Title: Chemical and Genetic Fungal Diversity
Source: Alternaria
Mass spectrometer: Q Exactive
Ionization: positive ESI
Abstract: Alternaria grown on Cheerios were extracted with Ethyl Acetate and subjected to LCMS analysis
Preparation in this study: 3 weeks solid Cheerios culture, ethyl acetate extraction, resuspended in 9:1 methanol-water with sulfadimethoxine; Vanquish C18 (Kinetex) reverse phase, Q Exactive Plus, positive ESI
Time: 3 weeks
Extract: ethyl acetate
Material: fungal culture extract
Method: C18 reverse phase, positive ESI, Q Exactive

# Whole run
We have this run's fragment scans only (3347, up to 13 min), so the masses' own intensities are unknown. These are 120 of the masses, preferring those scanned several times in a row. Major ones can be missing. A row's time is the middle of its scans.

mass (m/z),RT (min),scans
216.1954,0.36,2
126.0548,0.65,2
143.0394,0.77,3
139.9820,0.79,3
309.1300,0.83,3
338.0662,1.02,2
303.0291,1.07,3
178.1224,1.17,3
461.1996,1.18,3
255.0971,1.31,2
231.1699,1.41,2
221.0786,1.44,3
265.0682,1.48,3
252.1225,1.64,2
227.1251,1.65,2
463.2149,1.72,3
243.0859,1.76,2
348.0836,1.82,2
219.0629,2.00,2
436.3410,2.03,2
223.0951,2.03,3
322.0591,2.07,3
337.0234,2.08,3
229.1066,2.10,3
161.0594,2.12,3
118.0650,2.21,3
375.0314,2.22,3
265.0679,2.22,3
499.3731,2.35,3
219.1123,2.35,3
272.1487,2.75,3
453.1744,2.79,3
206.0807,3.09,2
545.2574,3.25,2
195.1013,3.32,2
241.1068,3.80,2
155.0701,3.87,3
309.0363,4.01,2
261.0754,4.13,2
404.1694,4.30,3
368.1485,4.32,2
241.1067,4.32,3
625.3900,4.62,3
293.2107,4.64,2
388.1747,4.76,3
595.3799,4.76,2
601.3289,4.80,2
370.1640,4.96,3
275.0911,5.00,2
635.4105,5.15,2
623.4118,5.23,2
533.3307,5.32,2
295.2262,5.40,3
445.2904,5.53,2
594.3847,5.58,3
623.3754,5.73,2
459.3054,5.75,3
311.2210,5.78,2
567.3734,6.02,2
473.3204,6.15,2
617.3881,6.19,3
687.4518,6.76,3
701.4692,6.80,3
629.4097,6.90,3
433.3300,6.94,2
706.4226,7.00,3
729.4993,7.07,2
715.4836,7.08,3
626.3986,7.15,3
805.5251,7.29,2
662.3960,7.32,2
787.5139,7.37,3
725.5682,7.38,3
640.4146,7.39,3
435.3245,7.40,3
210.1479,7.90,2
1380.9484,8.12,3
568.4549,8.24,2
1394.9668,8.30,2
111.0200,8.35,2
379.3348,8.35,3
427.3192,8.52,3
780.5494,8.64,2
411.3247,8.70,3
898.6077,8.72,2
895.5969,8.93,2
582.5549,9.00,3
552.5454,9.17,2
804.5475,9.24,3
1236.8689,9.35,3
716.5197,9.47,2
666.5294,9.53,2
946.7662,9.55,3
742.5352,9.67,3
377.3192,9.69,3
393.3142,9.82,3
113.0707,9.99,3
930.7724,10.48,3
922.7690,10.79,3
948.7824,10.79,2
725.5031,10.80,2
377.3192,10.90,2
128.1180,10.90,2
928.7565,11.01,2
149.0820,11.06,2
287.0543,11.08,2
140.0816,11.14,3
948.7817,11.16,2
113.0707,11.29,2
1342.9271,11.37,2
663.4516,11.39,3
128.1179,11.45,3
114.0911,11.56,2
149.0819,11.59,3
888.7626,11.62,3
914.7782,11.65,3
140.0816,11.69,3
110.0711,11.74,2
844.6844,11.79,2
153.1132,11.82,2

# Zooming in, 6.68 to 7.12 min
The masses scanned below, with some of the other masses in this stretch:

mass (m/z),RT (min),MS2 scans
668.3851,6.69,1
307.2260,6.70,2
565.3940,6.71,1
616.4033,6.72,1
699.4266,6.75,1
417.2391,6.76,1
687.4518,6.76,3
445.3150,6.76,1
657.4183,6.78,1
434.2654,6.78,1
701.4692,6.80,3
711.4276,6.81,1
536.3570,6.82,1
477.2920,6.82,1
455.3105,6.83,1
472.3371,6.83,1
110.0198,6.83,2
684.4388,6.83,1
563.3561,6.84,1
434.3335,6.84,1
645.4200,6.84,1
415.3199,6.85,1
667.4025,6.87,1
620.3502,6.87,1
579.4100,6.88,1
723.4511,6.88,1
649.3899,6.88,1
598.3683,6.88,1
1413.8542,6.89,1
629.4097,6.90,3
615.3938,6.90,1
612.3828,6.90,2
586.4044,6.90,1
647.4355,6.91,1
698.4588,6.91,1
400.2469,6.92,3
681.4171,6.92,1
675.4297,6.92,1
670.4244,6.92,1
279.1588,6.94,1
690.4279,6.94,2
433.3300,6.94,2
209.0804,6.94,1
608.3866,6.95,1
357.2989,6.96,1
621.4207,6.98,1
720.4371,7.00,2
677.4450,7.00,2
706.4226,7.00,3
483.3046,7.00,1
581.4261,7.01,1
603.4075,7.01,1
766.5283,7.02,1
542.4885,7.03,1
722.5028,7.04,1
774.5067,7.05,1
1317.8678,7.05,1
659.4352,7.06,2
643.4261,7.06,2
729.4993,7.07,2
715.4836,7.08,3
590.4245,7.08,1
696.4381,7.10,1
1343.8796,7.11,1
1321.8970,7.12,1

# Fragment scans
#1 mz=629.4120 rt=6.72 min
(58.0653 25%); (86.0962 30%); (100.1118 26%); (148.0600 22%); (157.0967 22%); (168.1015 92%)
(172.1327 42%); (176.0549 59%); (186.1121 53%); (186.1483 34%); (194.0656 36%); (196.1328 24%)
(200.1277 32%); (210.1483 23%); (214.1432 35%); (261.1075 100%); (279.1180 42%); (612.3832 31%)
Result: C31H57N4O9+; most likely C31H53N3O9 as [M+NH4]+. No structure assigned. (p = 0.81). Class: Peptidomimetics.
Ranked candidates for C31H53N3O9 [M+NH4]+: CC1OC(=O)C(C(C)C)N(C)C(=O)C(C(C)C)OC(=O)C(C(C)C)N(C)C(=O)C(C(C)C)OC(=O)C(C(C)C)N(C)C1=O: 21%; enniatin J1, CC(C)C1OC(=O)C(C(C)C)N(C)C(=O)C(C(C)C)OC(=O)C(C(C)C)N(C)C(=O)C(C(C)C)OC(=O)C(C)N(C)C1=O: 20%; CCC1OC(=O)C(C(C)C)N(C)C(=O)C(CC)OC(=O)C(C(C)C)N(C)C(=O)C(C(C)C)OC(=O)C(C(C)C)N(C)C1=O: 10%; not listed: 49%
Peaks: 58.0653 C3H8N+; 86.0962 C5H12N+; 100.1118 C6H14N+; 148.0600 C5H10NO4+; 157.0967 C7H13N2O2+; 168.1015 C9H14NO2+; 172.1327 C9H18NO2+; 176.0549 C6H10NO5+; 186.1121 C9H16NO3+; 186.1483 C10H20NO2+; 194.0656 C6H12NO6+; 196.1328 C11H18NO2+; 200.1277 C10H18NO3+; 210.1483 C12H20NO2+; 214.1432 C11H20NO3+; 261.1075 C10H17N2O6+; 279.1180 C10H19N2O7+; 612.3832 C31H54N3O9+ (loss of NH3)

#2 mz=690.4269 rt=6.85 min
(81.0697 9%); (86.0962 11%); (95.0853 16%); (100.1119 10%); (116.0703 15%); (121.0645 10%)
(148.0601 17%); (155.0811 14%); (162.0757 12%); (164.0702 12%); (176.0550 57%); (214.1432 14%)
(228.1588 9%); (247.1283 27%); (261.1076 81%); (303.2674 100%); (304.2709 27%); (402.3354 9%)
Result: Ion formula probably C35H61N3NaO9+. This ion alone may not settle the call. (p = 0.67).
Peaks: 81.0697 C6H9+; 86.0962 C5H12N+; 95.0853 C7H11+; 100.1119 C6H14N+; 116.0703 C5H10NO2+; 121.0645 C8H9O+; 148.0601 C5H10NO4+; 155.0811 C7H11N2O2+; 162.0757 C6H12NO4+; 164.0702 C9H10NO2+; 176.0550 C6H10NO5+; 214.1432 C11H20NO3+; 228.1588 C12H22NO3+; 247.1283 C10H19N2O5+; 261.1076 C10H17N2O6+; 303.2674 C21H35O+; 402.3354 C26H44NO2+

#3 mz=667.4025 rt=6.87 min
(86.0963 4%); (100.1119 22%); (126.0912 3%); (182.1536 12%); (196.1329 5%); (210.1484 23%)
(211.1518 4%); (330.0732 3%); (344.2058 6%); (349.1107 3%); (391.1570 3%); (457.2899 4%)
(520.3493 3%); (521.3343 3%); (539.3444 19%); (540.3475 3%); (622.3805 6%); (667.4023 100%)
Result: C35H56N4NaO7+; most likely C35H56N4O7 as [M+Na]+. No structure assigned. (p = 0.89). Class: Peptidomimetics. This ion alone may not settle the call.
Peaks: 86.0963 C5H12N+; 100.1119 C6H14N+; 126.0912 C7H12NO+; 182.1536 C11H20NO+; 196.1329 C11H18NO2+; 210.1484 C12H20NO2+; 344.2058 C17H30NO6+; 349.1107 C13H18N4NaO6+; 391.1570 C16H24N4NaO6+; 520.3493 C30H47N3NaO3+ (loss of C5H9NO4); 622.3805 C34H53N3NaO6+ (loss of CH3NO); 667.4023 C35H56N4NaO7+ precursor

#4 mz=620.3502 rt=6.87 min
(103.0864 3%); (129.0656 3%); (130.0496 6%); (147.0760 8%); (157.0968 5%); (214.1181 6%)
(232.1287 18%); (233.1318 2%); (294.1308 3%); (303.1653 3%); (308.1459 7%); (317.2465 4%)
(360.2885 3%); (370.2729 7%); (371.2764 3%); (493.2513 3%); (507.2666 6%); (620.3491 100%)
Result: C30H51N3NaO9+; most likely C30H51N3O9 as [M+Na]+. No structure assigned. (p = 0.89). Class: Peptidomimetics. This ion alone may not settle the call.
Peaks: 103.0864 C4H11N2O+; 129.0656 C5H9N2O2+; 130.0496 C5H8NO3+; 147.0760 C5H11N2O3+; 157.0968 C7H13N2O2+; 214.1181 C9H16N3O3+; 232.1287 C9H18N3O4+; 294.1308 C13H21NNaO5+; 317.2465 C21H33O2+; 360.2885 C23H38NO2+; 370.2729 C24H36NO2+; 507.2666 C24H40N2NaO8+ (loss of C6H11NO); 620.3491 C30H51N3NaO9+ precursor

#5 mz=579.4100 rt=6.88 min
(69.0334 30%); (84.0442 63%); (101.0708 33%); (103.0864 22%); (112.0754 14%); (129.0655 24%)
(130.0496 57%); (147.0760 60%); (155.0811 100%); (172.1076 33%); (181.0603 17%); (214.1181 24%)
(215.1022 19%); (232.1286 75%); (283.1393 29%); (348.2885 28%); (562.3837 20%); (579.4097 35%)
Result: C31H55N4O6+; most likely C31H54N4O6 as [M+H]+. No structure assigned. (p = 0.93).
Peaks: 69.0334 C4H5O+; 84.0442 C4H6NO+; 101.0708 C4H9N2O+; 103.0864 C4H11N2O+; 112.0754 C6H10NO+; 129.0655 C5H9N2O2+; 130.0496 C5H8NO3+; 147.0760 C5H11N2O3+; 155.0811 C7H11N2O2+; 172.1076 C7H14N3O2+; 181.0603 C8H9N2O3+; 214.1181 C9H16N3O3+; 215.1022 C9H15N2O4+; 232.1286 C9H18N3O4+; 283.1393 C12H19N4O4+; 348.2885 C22H38NO2+; 562.3837 C31H52N3O6+ (loss of NH3); 579.4097 C31H55N4O6+ precursor

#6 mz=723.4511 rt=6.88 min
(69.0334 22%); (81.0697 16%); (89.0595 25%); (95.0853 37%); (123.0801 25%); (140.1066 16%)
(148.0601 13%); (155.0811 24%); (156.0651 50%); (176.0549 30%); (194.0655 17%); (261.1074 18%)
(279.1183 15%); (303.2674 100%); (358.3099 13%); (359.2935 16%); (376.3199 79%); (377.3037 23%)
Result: Ion formula probably C35H64N4NaO10+. This ion alone may not settle the call. (p = 0.88).
Peaks: 69.0334 C4H5O+; 81.0697 C6H9+; 95.0853 C7H11+; 123.0801 C8H11O+; 140.1066 C8H14NO+; 148.0601 C5H10NO4+; 155.0811 C7H11N2O2+; 156.0651 C7H10NO3+; 176.0549 C6H10NO5+; 194.0655 C6H12NO6+; 261.1074 C10H17N2O6+; 279.1183 C10H19N2O7+; 303.2674 C21H35O+; 358.3099 C24H40NO+; 359.2935 C24H39O2+; 376.3199 C24H42NO2+; 377.3037 C24H41O3+

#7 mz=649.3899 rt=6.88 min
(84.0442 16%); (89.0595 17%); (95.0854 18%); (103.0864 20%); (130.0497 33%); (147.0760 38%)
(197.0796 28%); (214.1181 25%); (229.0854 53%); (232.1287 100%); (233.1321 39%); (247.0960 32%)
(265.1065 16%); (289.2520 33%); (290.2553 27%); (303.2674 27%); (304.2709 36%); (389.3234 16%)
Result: Low-mass fragments fit 147.0760 C5H11N2O3+, 130.0497 C5H8NO3+, 103.0864 C4H11N2O+, 95.0854 C7H11+, 89.0595 C4H9O2+, 84.0442 C4H6NO+. Commonly read as 89.0595 (polyethylene glycol unit), 84.0442 (glutamate or glutamine fragment), though other structures fit. Tentative formulas, best first: C32H53N6O8+ 0.11.

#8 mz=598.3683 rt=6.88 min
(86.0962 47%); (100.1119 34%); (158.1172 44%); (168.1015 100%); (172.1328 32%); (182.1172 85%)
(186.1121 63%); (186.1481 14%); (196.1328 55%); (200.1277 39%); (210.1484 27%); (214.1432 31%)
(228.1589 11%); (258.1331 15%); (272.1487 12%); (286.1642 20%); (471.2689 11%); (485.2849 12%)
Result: Elutes with scan 4, and together they fit one molecule, C30H51N3O9, as [M+Na]+ there and [M+H]+ here. So this ion is probably C30H52N3O9+.
Peaks: 86.0962 C5H12N+; 100.1119 C6H14N+; 158.1172 C8H16NO2+; 168.1015 C9H14NO2+; 172.1328 C9H18NO2+; 182.1172 C10H16NO2+; 186.1121 C9H16NO3+; 186.1481 C10H20NO2+; 196.1328 C11H18NO2+; 200.1277 C10H18NO3+; 210.1484 C12H20NO2+; 214.1432 C11H20NO3+; 228.1589 C12H22NO3+; 258.1331 C12H20NO5+; 272.1487 C13H22NO5+; 286.1642 C14H24NO5+; 471.2689 C23H39N2O8+ (loss of C7H13NO); 485.2849 C24H41N2O8+ (loss of C6H11NO)

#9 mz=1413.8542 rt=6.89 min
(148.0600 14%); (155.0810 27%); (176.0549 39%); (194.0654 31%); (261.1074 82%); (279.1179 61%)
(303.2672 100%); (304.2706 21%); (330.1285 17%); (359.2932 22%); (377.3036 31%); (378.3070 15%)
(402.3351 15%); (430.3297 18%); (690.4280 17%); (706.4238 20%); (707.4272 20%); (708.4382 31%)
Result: Low-mass fragments fit 155.0810 C7H11N2O2+.

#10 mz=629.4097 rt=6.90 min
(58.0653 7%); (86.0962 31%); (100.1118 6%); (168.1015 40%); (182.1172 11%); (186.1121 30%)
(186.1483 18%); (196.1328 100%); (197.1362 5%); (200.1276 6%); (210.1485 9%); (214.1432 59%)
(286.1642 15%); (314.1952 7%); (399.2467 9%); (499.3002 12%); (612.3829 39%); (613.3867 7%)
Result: [M+NH4]+ of C31H53N3O9; a weak lead is enniatin J1, CC(C)C1OC(=O)C(C(C)C)N(C)C(=O)C(C(C)C)OC(=O)C(C(C)C)N(C)C(=O)C(C(C)C)OC(=O)C(C)N(C)C1=O or something close to it. (p = 0.52). Class: Peptidomimetics.
Ranked candidates for C31H53N3O9 [M+NH4]+: enniatin J1, CC(C)C1OC(=O)C(C(C)C)N(C)C(=O)C(C(C)C)OC(=O)C(C(C)C)N(C)C(=O)C(C(C)C)OC(=O)C(C)N(C)C1=O: 42%; CC1OC(=O)C(C(C)C)N(C)C(=O)C(C(C)C)OC(=O)C(C(C)C)N(C)C(=O)C(C(C)C)OC(=O)C(C(C)C)N(C)C1=O: 24%; not listed: 34%
Peaks: 58.0653 C3H8N+; 86.0962 C5H12N+; 100.1118 C6H14N+; 168.1015 C9H14NO2+; 182.1172 C10H16NO2+; 186.1121 C9H16NO3+; 186.1483 C10H20NO2+; 196.1328 C11H18NO2+; 200.1276 C10H18NO3+; 210.1485 C12H20NO2+; 214.1432 C11H20NO3+; 286.1642 C14H24NO5+; 314.1952 C16H28NO5+; 399.2467 C20H35N2O6+; 499.3002 C25H43N2O8+ (loss of C6H14N2O); 612.3829 C31H54N3O9+ (loss of NH3)

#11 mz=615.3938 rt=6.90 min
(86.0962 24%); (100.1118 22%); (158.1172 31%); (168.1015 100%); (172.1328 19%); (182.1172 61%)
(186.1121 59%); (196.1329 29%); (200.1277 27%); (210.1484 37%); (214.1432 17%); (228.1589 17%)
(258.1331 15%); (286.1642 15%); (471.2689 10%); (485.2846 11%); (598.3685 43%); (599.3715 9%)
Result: Comes out with scan 4, and the two masses fit one molecule, C30H51N3O9, as [M+Na]+ there and [M+NH4]+ here. That would make the ion C30H55N4O9+.
Peaks: 86.0962 C5H12N+; 100.1118 C6H14N+; 158.1172 C8H16NO2+; 168.1015 C9H14NO2+; 172.1328 C9H18NO2+; 182.1172 C10H16NO2+; 186.1121 C9H16NO3+; 196.1329 C11H18NO2+; 200.1277 C10H18NO3+; 210.1484 C12H20NO2+; 214.1432 C11H20NO3+; 228.1589 C12H22NO3+; 258.1331 C12H20NO5+; 286.1642 C14H24NO5+; 471.2689 C23H39N2O8+ (loss of C7H16N2O); 485.2846 C24H41N2O8+ (loss of C6H14N2O); 598.3685 C30H52N3O9+ (loss of NH3)

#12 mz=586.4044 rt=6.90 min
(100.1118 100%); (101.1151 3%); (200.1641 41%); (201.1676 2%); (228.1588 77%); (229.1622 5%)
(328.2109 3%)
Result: C30H56N3O8+; most likely C30H55N3O8 as [M+H]+. No structure assigned. (p = 0.71). Class: Peptidomimetics.
Peaks: 100.1118 C6H14N+; 200.1641 C11H22NO2+; 228.1588 C12H22NO3+

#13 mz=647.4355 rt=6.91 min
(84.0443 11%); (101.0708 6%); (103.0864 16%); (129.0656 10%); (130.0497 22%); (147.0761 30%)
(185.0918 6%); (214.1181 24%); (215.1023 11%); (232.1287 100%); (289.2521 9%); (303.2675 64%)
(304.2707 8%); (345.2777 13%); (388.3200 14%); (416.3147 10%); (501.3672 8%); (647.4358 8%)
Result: Ion formula probably C35H59N4O7+. (p = 0.83).
Peaks: 84.0443 C4H6NO+; 101.0708 C4H9N2O+; 103.0864 C4H11N2O+; 129.0656 C5H9N2O2+; 130.0497 C5H8NO3+; 147.0761 C5H11N2O3+; 185.0918 C8H13N2O3+; 214.1181 C9H16N3O3+; 215.1023 C9H15N2O4+; 232.1287 C9H18N3O4+; 289.2521 C20H33O+; 303.2675 C21H35O+; 345.2777 C23H37O2+; 388.3200 C25H42NO2+; 416.3147 C26H42NO3+; 501.3672 C30H49N2O4+ (loss of C5H10N2O3); 647.4358 C35H59N4O7+ precursor

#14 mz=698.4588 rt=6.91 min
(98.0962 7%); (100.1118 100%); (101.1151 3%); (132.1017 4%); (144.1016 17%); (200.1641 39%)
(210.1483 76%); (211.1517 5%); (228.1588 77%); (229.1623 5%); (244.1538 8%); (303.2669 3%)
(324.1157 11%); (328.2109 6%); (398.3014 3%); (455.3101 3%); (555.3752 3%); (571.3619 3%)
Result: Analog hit: Enniatin A | CCC(C)C1C(=O)OC(C(C)C)C(=O)N(C)C(C(C)CC)C(=O)OC(C(C)C)C(=O)N(C)C(C(C)CC)C(=O)OC(C(C)C)C(=O)N1C | [M+H]+ | delta +15.9949 | +O. So [M+H]+ of C36H63N3O10. Probably an extra oxygen (hydroxylated or oxidized form); the site is not known. The formula is firmer than the structure.
Peaks: 98.0962 C6H12N+; 100.1118 C6H14N+; 200.1641 C11H22NO2+; 210.1483 C12H20NO2+; 228.1588 C12H22NO3+; 244.1538 C12H22NO4+; 328.2109 C17H30NO5+; 455.3101 C24H43N2O6+; 571.3619 C34H51O7+

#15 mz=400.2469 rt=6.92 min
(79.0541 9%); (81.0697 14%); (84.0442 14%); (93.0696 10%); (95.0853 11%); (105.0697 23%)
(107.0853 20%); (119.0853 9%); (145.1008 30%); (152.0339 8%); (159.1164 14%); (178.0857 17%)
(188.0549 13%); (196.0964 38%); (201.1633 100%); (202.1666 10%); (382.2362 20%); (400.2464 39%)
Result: C24H33NO4, [M+H]+: Altersetin or an isomer (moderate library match). CC=CC=CC1C=CC2CC(C)CCC2C1(C)C(O)=C1C(=O)C(C(C)O)N=C1O The isomer CC=CC=CC1C=CC2CC(C)CCC2C1(C)C(=O)c1c(O)[nH]c(C(C)O)c1O fits about as well. Class: Organoheterocyclic compounds > Pyrrolines.
Peaks: 79.0541 C6H7+; 81.0697 C6H9+; 84.0442 C4H6NO+; 93.0696 C7H9+; 95.0853 C7H11+; 105.0697 C8H9+; 107.0853 C8H11+; 119.0853 C9H11+; 145.1008 C11H13+; 152.0339 C7H6NO3+; 159.1164 C12H15+; 178.0857 C10H12NO2+; 196.0964 C10H14NO3+; 201.1633 C15H21+ (loss of C9H13NO4); 382.2362 C24H32NO3+ (loss of H2O); 400.2464 C24H34NO4+ precursor

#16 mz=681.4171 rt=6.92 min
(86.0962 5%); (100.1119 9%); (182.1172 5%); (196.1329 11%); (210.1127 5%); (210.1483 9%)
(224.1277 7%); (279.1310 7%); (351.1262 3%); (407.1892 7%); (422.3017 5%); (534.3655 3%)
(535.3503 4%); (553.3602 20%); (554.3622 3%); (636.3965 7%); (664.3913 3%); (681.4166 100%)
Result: C36H58N4NaO7+; most likely C36H58N4O7 as [M+Na]+. No structure assigned. This ion alone may not settle the call. (p = 0.85).
Peaks: 86.0962 C5H12N+; 100.1119 C6H14N+; 182.1172 C10H16NO2+; 196.1329 C11H18NO2+; 210.1127 C11H16NO3+; 210.1483 C12H20NO2+; 224.1277 C12H18NO3+; 279.1310 C12H20N2NaO4+; 351.1262 C13H20N4NaO6+; 407.1892 C17H28N4NaO6+; 534.3655 C31H49N3NaO3+ (loss of C5H9NO4); 636.3965 C35H55N3NaO6+ (loss of CH3NO); 664.3913 C36H55N3NaO7+ (loss of NH3); 681.4166 C36H58N4NaO7+ precursor

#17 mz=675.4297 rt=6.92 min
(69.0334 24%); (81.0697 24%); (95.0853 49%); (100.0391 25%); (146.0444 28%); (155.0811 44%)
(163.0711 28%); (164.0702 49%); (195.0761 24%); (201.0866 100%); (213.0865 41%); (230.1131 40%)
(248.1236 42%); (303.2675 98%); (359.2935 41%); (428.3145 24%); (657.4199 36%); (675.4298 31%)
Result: Ion formula probably C36H59N4O8+. (p = 0.61).
Peaks: 69.0334 C4H5O+; 81.0697 C6H9+; 95.0853 C7H11+; 100.0391 C4H6NO2+; 146.0444 C5H8NO4+; 155.0811 C7H11N2O2+; 163.0711 C5H11N2O4+; 164.0702 C9H10NO2+; 195.0761 C9H11N2O3+; 201.0866 C8H13N2O4+; 213.0865 C9H13N2O4+; 230.1131 C9H16N3O4+; 248.1236 C9H18N3O5+; 303.2675 C21H35O+; 359.2935 C24H39O2+; 428.3145 C27H42NO3+; 657.4199 C36H57N4O7+ (loss of H2O); 675.4298 C36H59N4O8+ precursor

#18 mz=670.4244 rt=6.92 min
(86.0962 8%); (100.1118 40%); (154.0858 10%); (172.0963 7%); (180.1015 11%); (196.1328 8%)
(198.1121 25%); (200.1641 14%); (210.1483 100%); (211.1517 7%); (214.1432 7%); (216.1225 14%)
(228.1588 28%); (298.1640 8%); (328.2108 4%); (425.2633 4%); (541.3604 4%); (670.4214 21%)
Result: [M+H]+ of C34H59N3O10; a weak lead is CCC(C)C1C(=O)OC(C(C)C)C(=O)N(C)C(C(C)CC)C(=O)OC(C(C)C)C(=O)N(C)C(C(C)O)C(=O)OC(C(C)C)C(=O)N1C or something close to it. (p = 0.51). Class: Peptidomimetics.
Ranked candidates for C34H59N3O10 [M+H]+: CCC(C)C1C(=O)OC(C(C)C)C(=O)N(C)C(C(C)CC)C(=O)OC(C(C)C)C(=O)N(C)C(C(C)O)C(=O)OC(C(C)C)C(=O)N1C: 32%; not listed: 68%
Peaks: 86.0962 C5H12N+; 100.1118 C6H14N+; 154.0858 C8H12NO2+; 172.0963 C8H14NO3+; 180.1015 C10H14NO2+; 196.1328 C11H18NO2+; 198.1121 C10H16NO3+; 200.1641 C11H22NO2+; 210.1483 C12H20NO2+; 214.1432 C11H20NO3+; 216.1225 C10H18NO4+; 228.1588 C12H22NO3+; 298.1640 C15H24NO5+; 670.4214 C34H60N3O10+ precursor

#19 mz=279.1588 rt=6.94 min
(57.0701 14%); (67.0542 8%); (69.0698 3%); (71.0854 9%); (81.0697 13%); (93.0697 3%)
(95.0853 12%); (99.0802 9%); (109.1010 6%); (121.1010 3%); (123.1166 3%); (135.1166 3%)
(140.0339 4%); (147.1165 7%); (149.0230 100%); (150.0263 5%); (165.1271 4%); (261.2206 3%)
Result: Level 3: C16H22O4 | [M+H]+ | Dibutyl phthalate or isomer | O(CCCC)C(=O)c1ccccc1C(=O)OCCCC. (Benzenoids > Benzene and substituted derivatives).
Peaks: 67.0542 C5H7+; 69.0698 C5H9+; 81.0697 C6H9+ (loss of C10H14O4); 93.0697 C7H9+ (loss of C9H14O4); 95.0853 C7H11+ (loss of C9H12O4); 109.1010 C8H13+ (loss of C8H10O4); 121.1010 C9H13+ (loss of C7H10O4); 123.1166 C9H15+ (loss of C7H8O4); 135.1166 C10H15+ (loss of C6H8O4); 149.0230 C8H5O3+ (loss of C8H18O)

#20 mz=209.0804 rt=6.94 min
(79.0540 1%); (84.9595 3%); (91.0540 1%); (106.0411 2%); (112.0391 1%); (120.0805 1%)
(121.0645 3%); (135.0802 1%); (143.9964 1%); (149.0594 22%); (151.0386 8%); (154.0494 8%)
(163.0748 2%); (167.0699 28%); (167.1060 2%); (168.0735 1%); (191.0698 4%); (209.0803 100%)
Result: The ion is C11H13O4+. (p = 1.00).
Peaks: 79.0540 C6H7+ (loss of C5H6O4); 91.0540 C7H7+ (loss of C4H6O4); 121.0645 C8H9O+ (loss of C3H4O3); 135.0802 C9H11O+ (loss of C2H2O3); 149.0594 C9H9O2+ (loss of C2H4O2); 151.0386 C8H7O3+ (loss of C3H6O); 163.0748 C10H11O2+ (loss of CH2O2); 167.0699 C9H11O3+ (loss of C2H2O); 191.0698 C11H11O3+ (loss of H2O); 209.0803 C11H13O4+ precursor

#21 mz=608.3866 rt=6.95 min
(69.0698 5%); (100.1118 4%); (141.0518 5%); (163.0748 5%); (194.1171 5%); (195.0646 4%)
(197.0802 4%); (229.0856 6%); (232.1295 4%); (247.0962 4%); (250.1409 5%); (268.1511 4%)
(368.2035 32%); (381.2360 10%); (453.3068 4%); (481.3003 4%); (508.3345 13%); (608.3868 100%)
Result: Appears at about the same time as scan 12, and the two masses fit one molecule, C30H55N3O8, as [M+H]+ there and [M+Na]+ here. The ion is then C30H55N3NaO8+.
Peaks: 69.0698 C5H9+; 100.1118 C6H14N+; 141.0518 C5H10NaO3+; 163.0748 C10H11O2+; 194.1171 C11H16NO2+; 195.0646 C10H11O4+; 197.0802 C10H13O4+; 229.0856 C14H13O3+; 247.0962 C14H15O4+; 250.1409 C12H21NNaO3+; 268.1511 C12H23NNaO4+; 508.3345 C25H47N3NaO6+ (loss of C5H8O2); 608.3868 C30H55N3NaO8+ precursor

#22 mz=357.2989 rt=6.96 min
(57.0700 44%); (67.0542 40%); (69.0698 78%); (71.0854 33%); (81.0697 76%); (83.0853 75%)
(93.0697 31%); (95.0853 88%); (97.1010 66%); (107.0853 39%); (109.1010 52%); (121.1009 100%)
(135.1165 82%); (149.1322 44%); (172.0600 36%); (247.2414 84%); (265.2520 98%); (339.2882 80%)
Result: The ion is C21H41O4+. (p = 1.00). Class: Glycerolipids.
Peaks: 57.0700 C4H9+; 67.0542 C5H7+; 69.0698 C5H9+; 71.0854 C5H11+; 81.0697 C6H9+; 83.0853 C6H11+; 93.0697 C7H9+; 95.0853 C7H11+; 97.1010 C7H13+; 107.0853 C8H11+; 109.1010 C8H13+; 121.1009 C9H13+; 135.1165 C10H15+; 149.1322 C11H17+; 247.2414 C18H31+; 265.2520 C18H33O+ (loss of C3H8O3); 339.2882 C21H39O3+ (loss of H2O)

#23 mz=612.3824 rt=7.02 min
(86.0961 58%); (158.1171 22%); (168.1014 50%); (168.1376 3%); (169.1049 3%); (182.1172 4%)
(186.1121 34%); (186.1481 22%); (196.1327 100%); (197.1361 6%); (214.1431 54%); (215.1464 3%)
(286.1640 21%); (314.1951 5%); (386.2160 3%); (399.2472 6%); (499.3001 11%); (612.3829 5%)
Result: Appears at about the same time as scan 10, and together they fit one molecule, C31H53N3O9, as [M+NH4]+ there and [M+H]+ here. So this ion is probably C31H54N3O9+.
Peaks: 86.0961 C5H12N+; 158.1171 C8H16NO2+; 168.1014 C9H14NO2+; 168.1376 C10H18NO+; 186.1121 C9H16NO3+; 186.1481 C10H20NO2+; 196.1327 C11H18NO2+; 214.1431 C11H20NO3+; 286.1640 C14H24NO5+; 314.1951 C16H28NO5+; 386.2160 C19H32NO7+; 399.2472 C20H35N2O6+; 499.3001 C25H43N2O8+ (loss of C6H11NO); 612.3829 C31H54N3O9+ precursor

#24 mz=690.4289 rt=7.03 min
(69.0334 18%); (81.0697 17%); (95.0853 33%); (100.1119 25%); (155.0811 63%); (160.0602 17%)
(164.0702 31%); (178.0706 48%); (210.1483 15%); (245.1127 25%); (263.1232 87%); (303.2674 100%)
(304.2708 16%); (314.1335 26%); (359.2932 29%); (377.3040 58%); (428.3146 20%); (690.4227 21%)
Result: Ion formula probably C35H61N3NaO9+. This ion alone may not settle the call. (p = 0.56).
Peaks: 69.0334 C4H5O+; 81.0697 C6H9+; 95.0853 C7H11+; 100.1119 C6H14N+; 155.0811 C7H11N2O2+; 160.0602 C6H10NO4+; 164.0702 C9H10NO2+; 178.0706 C6H12NO5+; 210.1483 C12H20NO2+; 245.1127 C10H17N2O5+; 263.1232 C10H19N2O6+; 303.2674 C21H35O+; 314.1335 C13H20N3O6+; 359.2932 C24H39O2+; 377.3040 C24H41O3+; 428.3146 C27H42NO3+; 690.4227 C35H61N3NaO9+ precursor

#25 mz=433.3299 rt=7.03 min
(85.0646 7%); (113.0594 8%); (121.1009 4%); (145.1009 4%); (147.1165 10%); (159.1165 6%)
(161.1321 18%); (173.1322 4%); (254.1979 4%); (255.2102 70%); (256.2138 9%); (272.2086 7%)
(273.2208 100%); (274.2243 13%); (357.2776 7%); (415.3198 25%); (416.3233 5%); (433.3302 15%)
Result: [M+H]+ of C27H44O4; a weak lead is Barbourgenin, CC1C2C(CC3C4CCC5CC(O)CCC5(C)C4CCC32C)OC12CCC(CO)CO2 or something close to it. (p = 0.50).
Peaks: 85.0646 C5H9O+; 113.0594 C6H9O2+; 121.1009 C9H13+; 145.1009 C11H13+; 147.1165 C11H15+; 159.1165 C12H15+; 161.1321 C12H17+; 255.2102 C19H27+ (loss of C8H18O4); 273.2208 C19H29O+ (loss of C8H16O3); 357.2776 C24H37O2+ (loss of C3H8O2); 415.3198 C27H43O3+ (loss of H2O); 433.3302 C27H45O4+ precursor

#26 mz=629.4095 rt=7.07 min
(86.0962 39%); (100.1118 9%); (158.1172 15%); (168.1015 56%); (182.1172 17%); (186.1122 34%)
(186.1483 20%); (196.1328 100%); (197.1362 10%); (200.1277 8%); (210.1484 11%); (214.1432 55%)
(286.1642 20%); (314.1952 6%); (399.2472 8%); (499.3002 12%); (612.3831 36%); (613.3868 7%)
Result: [M+NH4]+ of C31H53N3O9; a weak lead is enniatin J1, CC(C)C1OC(=O)C(C(C)C)N(C)C(=O)C(C(C)C)OC(=O)C(C(C)C)N(C)C(=O)C(C(C)C)OC(=O)C(C)N(C)C1=O or something close to it. (p = 0.52). Class: Peptidomimetics.
Ranked candidates for C31H53N3O9 [M+NH4]+: enniatin J1, CC(C)C1OC(=O)C(C(C)C)N(C)C(=O)C(C(C)C)OC(=O)C(C(C)C)N(C)C(=O)C(C(C)C)OC(=O)C(C)N(C)C1=O: 42%; CC1OC(=O)C(C(C)C)N(C)C(=O)C(C(C)C)OC(=O)C(C(C)C)N(C)C(=O)C(C(C)C)OC(=O)C(C(C)C)N(C)C1=O: 24%; not listed: 34%
Peaks: 86.0962 C5H12N+; 100.1118 C6H14N+; 158.1172 C8H16NO2+; 168.1015 C9H14NO2+; 182.1172 C10H16NO2+; 186.1122 C9H16NO3+; 186.1483 C10H20NO2+; 196.1328 C11H18NO2+; 200.1277 C10H18NO3+; 210.1484 C12H20NO2+; 214.1432 C11H20NO3+; 286.1642 C14H24NO5+; 314.1952 C16H28NO5+; 399.2472 C20H35N2O6+; 499.3002 C25H43N2O8+ (loss of C6H14N2O); 612.3831 C31H54N3O9+ (loss of NH3)

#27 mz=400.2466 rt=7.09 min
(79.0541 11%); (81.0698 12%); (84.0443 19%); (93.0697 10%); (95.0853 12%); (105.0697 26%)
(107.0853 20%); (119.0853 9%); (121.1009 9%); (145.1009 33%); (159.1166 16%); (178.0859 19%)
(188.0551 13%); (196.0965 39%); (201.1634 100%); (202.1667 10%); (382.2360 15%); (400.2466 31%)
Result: Tentative: Altersetin (C24H33NO4, [M+H]+), CC=CC=CC1C=CC2CC(C)CCC2C1(C)C(O)=C1C(=O)C(C(C)O)N=C1O, or a close isomer. Alternative with the same formula: CC=CC=CC1C=CC2CC(C)CCC2C1(C)C(=O)c1c(O)[nH]c(C(C)O)c1O. Compound class: Organoheterocyclic compounds > Pyrrolines.
Peaks: 79.0541 C6H7+; 81.0698 C6H9+; 84.0443 C4H6NO+; 93.0697 C7H9+; 95.0853 C7H11+; 105.0697 C8H9+; 107.0853 C8H11+; 119.0853 C9H11+; 121.1009 C9H13+; 145.1009 C11H13+; 159.1166 C12H15+; 178.0859 C10H12NO2+; 196.0965 C10H14NO3+; 201.1634 C15H21+ (loss of C9H13NO4); 382.2360 C24H32NO3+ (loss of H2O); 400.2466 C24H34NO4+ precursor

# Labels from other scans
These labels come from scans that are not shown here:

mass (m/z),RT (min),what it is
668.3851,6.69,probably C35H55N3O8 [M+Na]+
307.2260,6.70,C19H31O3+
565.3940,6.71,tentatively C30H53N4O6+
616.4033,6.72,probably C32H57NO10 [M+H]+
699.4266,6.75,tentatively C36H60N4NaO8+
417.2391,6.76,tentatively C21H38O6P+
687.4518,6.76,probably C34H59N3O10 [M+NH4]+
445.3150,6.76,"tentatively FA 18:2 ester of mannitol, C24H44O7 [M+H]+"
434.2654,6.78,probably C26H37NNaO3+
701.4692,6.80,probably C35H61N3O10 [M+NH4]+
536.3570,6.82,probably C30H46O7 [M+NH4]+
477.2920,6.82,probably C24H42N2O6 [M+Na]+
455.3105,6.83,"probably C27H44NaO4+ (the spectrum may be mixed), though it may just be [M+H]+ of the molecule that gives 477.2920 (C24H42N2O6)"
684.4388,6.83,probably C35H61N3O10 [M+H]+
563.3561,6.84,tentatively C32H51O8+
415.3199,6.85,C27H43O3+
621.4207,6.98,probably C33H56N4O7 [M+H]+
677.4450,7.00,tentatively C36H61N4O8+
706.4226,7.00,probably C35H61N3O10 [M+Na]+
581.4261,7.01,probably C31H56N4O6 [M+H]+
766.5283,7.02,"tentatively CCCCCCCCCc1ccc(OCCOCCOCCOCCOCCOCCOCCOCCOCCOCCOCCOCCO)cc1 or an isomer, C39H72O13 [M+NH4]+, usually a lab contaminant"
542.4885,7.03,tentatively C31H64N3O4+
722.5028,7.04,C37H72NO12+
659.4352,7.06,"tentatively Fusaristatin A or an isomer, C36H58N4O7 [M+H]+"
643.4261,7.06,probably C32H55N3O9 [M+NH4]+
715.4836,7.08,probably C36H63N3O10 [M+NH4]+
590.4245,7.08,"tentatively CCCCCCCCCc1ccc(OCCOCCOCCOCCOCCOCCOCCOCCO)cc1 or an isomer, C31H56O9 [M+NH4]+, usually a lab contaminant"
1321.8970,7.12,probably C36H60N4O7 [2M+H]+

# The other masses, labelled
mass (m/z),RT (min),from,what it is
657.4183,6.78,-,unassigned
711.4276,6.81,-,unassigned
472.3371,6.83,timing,probably [M+NH4]+ of the molecule that gives 477.2920 (C24H42N2O6)
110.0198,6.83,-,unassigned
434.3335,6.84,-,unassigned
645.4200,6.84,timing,probably [M+H]+ of the molecule that gives 667.4025 (C35H56N4O7)
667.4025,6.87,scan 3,probably C35H56N4O7 [M+Na]+
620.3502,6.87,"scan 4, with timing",probably [M+Na]+ of the molecule that gives 598.3683 (C30H51N3O9)
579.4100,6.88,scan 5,probably C31H54N4O6 [M+H]+
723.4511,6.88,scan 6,tentatively C35H64N4NaO10+
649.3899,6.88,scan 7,unassigned
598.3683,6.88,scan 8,probably C30H51N3O9 [M+H]+
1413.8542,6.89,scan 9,unassigned
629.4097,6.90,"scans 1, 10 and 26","tentatively enniatin J1 or an isomer, C31H53N3O9 [M+NH4]+"
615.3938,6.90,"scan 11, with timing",probably [M+NH4]+ of the molecule that gives 598.3683 (C30H51N3O9)
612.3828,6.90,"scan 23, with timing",probably [M+H]+ of the molecule that gives 629.4097 (tentatively enniatin J1 or an isomer)
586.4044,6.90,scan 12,probably C30H55N3O8 [M+H]+
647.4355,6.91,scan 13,tentatively C35H59N4O7+
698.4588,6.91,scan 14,probably C36H63N3O10 [M+H]+
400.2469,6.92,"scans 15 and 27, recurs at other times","tentatively Altersetin or an isomer, C24H33NO4 [M+H]+ (perhaps background, or a peak's tail)"
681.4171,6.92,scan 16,probably C36H58N4O7 [M+Na]+
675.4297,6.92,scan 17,tentatively C36H59N4O8+
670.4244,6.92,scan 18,"tentatively CCC(C)C1C(=O)OC(C(C)C)C(=O)N(C)C(C(C)CC)C(=O)OC(C(C)C)C(=O)N(C)C(C(C)O)C(=O)OC(C(C)C)C(=O)N1C or an isomer, C34H59N3O10 [M+H]+"
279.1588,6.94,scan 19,"tentatively Dibutyl phthalate or an isomer, C16H22O4 [M+H]+, usually a lab contaminant"
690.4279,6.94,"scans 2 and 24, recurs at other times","tentatively C35H61N3NaO9+ (perhaps background, or a peak's tail)"
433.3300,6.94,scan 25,"tentatively Barbourgenin or an isomer, C27H44O4 [M+H]+"
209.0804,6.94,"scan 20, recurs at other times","C11H13O4+ (perhaps background, or a peak's tail)"
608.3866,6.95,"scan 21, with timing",probably [M+Na]+ of the molecule that gives 586.4044 (C30H55N3O8)
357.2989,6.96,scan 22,C21H41O4+
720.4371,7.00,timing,probably [M+Na]+ of the molecule that gives 715.4836 (C36H63N3O10)
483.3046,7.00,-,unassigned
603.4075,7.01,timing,probably [M+Na]+ of the molecule that gives 581.4261 (C31H56N4O6)
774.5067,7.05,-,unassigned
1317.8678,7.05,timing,probably [2M+H]+ of the molecule that gives 659.4352 (tentatively Fusaristatin A or an isomer)
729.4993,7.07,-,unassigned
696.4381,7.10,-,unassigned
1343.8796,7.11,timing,probably [2M+Na]+ of the molecule that gives 1321.8970 (C36H60N4O7)

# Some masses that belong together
- At 6.82 min, 2 masses probably come from one molecule, C24H42N2O6: 477.2920 [M+Na]+ and 472.3371 [M+NH4]+.
- At 6.87 min, 2 masses probably come from one molecule, C35H56N4O7: 667.4025 [M+Na]+ and 645.4200 [M+H]+.
- At 6.88 min, 3 masses probably come from one molecule, C30H51N3O9: 598.3683 [M+H]+, 620.3502 [M+Na]+ and 615.3938 [M+NH4]+.
- At 6.90 min, 2 masses probably come from one molecule, tentatively enniatin J1 or an isomer (C31H53N3O9): 629.4097 [M+NH4]+ and 612.3828 [M+H]+.
- At 6.90 min, 2 masses probably come from one molecule, C30H55N3O8: 586.4044 [M+H]+ and 608.3866 [M+Na]+.
- At 7.01 min, 2 masses probably come from one molecule, C31H56N4O6: 581.4261 [M+H]+ and 603.4075 [M+Na]+.
- At 7.06 min, 2 masses probably come from one molecule, tentatively Fusaristatin A or an isomer (C36H58N4O7): 659.4352 [M+H]+ and 1317.8678 [2M+H]+.
- At 7.08 min, 2 masses probably come from one molecule, C36H63N3O10: 715.4836 [M+NH4]+ and 720.4371 [M+Na]+.
- At 7.12 min, 2 masses probably come from one molecule, C36H60N4O7: 1321.8970 [2M+H]+ and 1343.8796 [2M+Na]+.